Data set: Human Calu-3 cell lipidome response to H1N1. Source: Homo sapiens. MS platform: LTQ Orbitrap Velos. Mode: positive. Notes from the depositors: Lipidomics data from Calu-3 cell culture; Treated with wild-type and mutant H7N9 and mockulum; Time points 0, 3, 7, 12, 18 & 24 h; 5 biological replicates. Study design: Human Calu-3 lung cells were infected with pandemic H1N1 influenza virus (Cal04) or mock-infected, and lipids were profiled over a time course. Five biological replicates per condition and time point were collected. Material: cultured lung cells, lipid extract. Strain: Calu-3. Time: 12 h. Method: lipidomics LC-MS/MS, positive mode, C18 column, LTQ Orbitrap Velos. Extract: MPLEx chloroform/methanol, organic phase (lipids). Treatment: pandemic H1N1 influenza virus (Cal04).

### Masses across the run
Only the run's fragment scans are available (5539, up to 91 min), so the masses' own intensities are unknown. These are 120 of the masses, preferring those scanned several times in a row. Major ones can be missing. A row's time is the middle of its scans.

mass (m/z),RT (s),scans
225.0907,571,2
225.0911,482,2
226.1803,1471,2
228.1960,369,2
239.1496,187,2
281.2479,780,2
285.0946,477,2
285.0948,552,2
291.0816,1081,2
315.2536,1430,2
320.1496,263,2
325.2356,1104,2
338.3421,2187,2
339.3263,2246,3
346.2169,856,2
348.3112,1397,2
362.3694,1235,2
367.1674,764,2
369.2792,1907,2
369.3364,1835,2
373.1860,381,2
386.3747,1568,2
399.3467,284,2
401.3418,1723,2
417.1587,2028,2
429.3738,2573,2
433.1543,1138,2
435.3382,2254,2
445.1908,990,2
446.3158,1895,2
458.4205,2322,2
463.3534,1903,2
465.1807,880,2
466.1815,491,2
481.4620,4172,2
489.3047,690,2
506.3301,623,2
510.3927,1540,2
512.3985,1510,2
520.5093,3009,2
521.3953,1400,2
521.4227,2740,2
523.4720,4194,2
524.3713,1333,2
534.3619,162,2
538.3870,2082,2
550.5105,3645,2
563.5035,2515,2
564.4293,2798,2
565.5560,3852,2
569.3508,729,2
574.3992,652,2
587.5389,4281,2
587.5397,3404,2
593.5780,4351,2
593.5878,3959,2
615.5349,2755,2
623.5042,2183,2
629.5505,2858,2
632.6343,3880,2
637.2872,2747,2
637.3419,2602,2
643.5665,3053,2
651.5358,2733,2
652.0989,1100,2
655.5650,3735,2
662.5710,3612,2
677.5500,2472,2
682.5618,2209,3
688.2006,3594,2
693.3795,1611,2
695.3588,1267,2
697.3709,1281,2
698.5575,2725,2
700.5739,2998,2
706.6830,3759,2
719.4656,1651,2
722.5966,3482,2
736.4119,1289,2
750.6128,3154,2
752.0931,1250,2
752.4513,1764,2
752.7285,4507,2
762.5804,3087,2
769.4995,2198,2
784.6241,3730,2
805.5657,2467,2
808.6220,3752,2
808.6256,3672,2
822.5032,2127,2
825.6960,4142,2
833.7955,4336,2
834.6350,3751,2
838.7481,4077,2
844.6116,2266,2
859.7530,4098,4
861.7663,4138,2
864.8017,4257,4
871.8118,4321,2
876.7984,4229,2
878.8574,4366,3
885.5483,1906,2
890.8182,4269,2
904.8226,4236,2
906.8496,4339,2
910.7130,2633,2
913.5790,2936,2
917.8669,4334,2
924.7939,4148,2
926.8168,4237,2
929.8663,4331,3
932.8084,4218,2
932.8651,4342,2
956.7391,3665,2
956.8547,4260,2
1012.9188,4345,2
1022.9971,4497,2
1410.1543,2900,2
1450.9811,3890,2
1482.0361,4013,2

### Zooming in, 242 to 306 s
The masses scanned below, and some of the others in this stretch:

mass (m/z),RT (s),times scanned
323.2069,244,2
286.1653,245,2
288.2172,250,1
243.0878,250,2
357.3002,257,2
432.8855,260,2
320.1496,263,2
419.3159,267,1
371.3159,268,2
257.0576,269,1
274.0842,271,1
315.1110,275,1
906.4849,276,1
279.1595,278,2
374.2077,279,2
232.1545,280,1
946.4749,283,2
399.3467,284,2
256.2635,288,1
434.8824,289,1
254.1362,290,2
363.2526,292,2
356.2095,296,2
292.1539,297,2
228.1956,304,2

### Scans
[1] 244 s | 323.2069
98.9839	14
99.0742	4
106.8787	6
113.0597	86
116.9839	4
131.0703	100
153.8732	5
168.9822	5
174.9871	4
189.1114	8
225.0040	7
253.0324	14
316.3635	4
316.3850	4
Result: Candidate ion formulas, none certain: C15H31O7+, score 0.70. The first would be C15H30O7 as [M+H]+. Under C15H31O7+: fragment formulas: 189.1114 C9H17O4+, 131.0703 C6H11O3+, 113.0597 C6H9O2+. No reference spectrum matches.

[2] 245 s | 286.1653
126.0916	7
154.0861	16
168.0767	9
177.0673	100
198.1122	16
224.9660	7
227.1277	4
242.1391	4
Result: Fragments with one fitting formula: 126.0916 C7H12NO+. Formula: undetermined. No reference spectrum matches.

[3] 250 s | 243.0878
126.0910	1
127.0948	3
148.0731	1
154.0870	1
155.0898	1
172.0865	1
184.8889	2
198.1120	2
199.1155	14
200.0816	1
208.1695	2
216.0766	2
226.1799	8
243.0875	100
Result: Losses from the precursor: HCN to 216.0766. Assigned product ions: 216.0766 C11H10N3O2+, 200.0816 C11H10N3O+, 172.0865 C10H10N3+. Tentative composition C12H11N4O2+.

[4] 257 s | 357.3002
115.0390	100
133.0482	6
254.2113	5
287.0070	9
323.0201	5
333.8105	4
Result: C21H41O4+; most likely C21H40O4 as [M+H]+. No structure assigned. (p = 0.97)

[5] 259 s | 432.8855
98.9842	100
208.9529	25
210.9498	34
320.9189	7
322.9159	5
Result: Likely inorganic or metal-containing ion. (p = 0.80)

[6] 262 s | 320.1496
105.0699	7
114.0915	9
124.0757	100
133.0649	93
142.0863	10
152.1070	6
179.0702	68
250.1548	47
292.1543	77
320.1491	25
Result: Fragments: 292.1543 C16H22NO4+, 179.0702 C10H11O3+, 133.0649 C9H9O+, 124.0757 C7H10NO+. Composition C17H22NO5+; not identified further. (p = 0.98)

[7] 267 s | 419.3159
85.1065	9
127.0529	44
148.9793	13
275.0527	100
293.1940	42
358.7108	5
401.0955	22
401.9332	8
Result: Tentative composition C26H43O4+. A better scan would help confirm this. Some main peaks are unassigned, so the spectrum may be mixed.

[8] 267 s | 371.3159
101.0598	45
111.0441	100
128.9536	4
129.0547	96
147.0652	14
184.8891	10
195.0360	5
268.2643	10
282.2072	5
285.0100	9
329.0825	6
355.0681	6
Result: Assigned ions: 147.0652 C6H11O4+, 129.0547 C6H9O3+, 111.0441 C6H7O2+, 101.0598 C5H9O2+. C22H43O4+; most likely C22H42O4 as [M+H]+. No structure assigned. (p = 0.98)

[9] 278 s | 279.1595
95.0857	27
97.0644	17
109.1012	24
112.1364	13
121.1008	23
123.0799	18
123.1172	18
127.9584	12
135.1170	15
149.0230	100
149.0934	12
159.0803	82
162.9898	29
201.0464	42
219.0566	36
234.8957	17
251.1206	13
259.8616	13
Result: Fragments: 159.0803 C11H11O+, 149.0230 C8H5O3+, 123.1172 C9H15+, 121.1008 C9H13+, 109.1012 C8H13+, 95.0857 C7H11+. C16H23O4+; most likely C16H22O4 as [M+H]+. No structure assigned. (p = 0.82).
Chance of each structure for C16H22O4 [M+H]+:
Dibutyl phthalate, CCCCOC(=O)c1ccccc1C(=O)OCCCC: 0.09
Octyl hydrogen phthalate, CCCCCCCCOC(=O)c1ccccc1C(=O)O: 0.03
other: 0.88

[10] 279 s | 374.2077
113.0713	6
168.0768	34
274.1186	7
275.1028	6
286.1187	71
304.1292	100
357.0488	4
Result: Candidate ion formulas, none certain: C20H28N3O4+, score 0.89. The first would be C20H27N3O4 as [M+H]+. Under C20H28N3O4+: fragment formulas: 304.1292 C15H18N3O4+, 286.1187 C15H16N3O3+. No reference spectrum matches.

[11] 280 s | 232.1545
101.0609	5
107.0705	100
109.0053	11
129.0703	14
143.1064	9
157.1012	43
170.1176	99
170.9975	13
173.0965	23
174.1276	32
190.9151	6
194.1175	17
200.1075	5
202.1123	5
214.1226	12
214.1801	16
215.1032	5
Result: Composition C11H22NO4+; not identified further. A better scan would help confirm this. (p = 0.92)

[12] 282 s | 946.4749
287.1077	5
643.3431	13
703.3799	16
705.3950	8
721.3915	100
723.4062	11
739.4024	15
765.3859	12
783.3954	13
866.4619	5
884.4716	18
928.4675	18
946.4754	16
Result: Losses from the precursor: H2O to 928.4675. Tentatively CC1C=CC=CC=CC=CC=CC=CC=CC(OC2OC(C)C(O)C(N)C2O)CC2OC(O)(CC(O)C(O)CCC(O)CC(O)CC(O)CC(=O)OC(C)C(C)C1O)CC(O)C2C(=O)O or a related isomer (C47H73NO17, [M+Na]+). (p = 0.53)

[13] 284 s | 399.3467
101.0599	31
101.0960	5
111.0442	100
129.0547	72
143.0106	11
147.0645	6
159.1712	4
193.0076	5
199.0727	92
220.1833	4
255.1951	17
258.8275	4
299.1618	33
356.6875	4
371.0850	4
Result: Fragments: 129.0547 C6H9O3+, 111.0442 C6H7O2+. C24H47O4+; most likely C24H46O4 as [M+H]+. No structure assigned. (p = 0.97).
Chance of each structure for C24H46O4 [M+H]+:
bis(7-methyloctyl) hexanedioate, CC(C)CCCCCCOC(=O)CCCCC(=O)OCCCCCCC(C)C: 0.13
bis(3,5,5-trimethylhexyl) hexanedioate, CC(CCOC(=O)CCCCC(=O)OCCC(C)CC(C)(C)C)CC(C)(C)C: 0.05
dinonyl hexanedioate, CCCCCCCCCOC(=O)CCCCC(=O)OCCCCCCCCC: 0.04
other: 0.78

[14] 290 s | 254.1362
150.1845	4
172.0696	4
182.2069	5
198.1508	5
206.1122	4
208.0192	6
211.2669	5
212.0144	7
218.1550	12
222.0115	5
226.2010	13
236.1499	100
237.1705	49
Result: Tentative composition C11H21NNaO4+. Another ion of the same compound would help confirm this. Some main peaks are unassigned, so the spectrum may be mixed.

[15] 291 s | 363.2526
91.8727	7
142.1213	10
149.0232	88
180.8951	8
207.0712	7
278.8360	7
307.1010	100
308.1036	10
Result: Tentative composition C22H35O4+.

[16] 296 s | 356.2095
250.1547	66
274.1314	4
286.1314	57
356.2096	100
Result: Formula: undetermined. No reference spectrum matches.

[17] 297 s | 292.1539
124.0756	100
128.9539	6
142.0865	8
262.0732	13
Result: Tentative composition C16H22NO4+. (p = 0.60)

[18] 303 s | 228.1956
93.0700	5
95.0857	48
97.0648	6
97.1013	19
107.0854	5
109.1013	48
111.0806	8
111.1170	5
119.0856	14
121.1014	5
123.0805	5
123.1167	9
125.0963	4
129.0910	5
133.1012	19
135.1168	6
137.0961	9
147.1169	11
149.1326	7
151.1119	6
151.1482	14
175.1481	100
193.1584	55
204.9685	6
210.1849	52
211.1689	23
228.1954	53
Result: Fragment formulas: 210.1849 C13H24NO+, 193.1584 C13H21O+, 175.1481 C13H19+, 109.1013 C8H13+. Composition C13H26NO2+; not identified further. (p = 1.00) Class: Fatty Acyls.

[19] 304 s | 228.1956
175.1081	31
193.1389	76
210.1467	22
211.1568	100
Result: Tentative composition C13H26NO2+. A better scan would help confirm this. Some main peaks are unassigned, so the spectrum may be mixed.

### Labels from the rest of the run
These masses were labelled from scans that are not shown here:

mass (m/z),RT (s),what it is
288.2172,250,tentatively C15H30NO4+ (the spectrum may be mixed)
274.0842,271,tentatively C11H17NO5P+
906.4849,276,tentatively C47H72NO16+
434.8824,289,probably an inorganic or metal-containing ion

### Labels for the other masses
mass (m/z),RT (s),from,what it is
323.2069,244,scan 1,unknown
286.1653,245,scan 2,unknown
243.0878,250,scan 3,tentatively C12H11N4O2+
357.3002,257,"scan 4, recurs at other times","probably C21H40O4 [M+H]+ (perhaps background, or a peak's tail)"
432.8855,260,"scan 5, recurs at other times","probably an inorganic or metal-containing ion (perhaps background, or a peak's tail)"
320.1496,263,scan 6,C17H22NO5+
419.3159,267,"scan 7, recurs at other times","tentatively C26H43O4+ (the spectrum may be mixed) (perhaps background, or a peak's tail)"
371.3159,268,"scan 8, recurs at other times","probably C22H42O4 [M+H]+ (perhaps background, or a peak's tail)"
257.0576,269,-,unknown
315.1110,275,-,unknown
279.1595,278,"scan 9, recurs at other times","probably C16H22O4 [M+H]+ (perhaps background, or a peak's tail)"
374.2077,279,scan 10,unknown
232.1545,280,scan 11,probably C11H22NO4+
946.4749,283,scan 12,"tentatively CC1C=CC=CC=CC=CC=CC=CC=CC(OC2OC(C)C(O)C(N)C2O)CC2OC(O)(CC(O)C(O)CCC(O)CC(O)CC(O)CC(=O)OC(C)C(C)C1O)CC(O)C2C(=O)O or an isomer, C47H73NO17 [M+Na]+"
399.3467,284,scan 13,probably C24H46O4 [M+H]+
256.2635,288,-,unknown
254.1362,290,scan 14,tentatively C11H21NNaO4+ (the spectrum may be mixed)
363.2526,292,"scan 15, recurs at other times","tentatively C22H35O4+ (perhaps background, or a peak's tail)"
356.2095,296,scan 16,unknown
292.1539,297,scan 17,tentatively C16H22NO4+
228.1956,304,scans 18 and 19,C13H26NO2+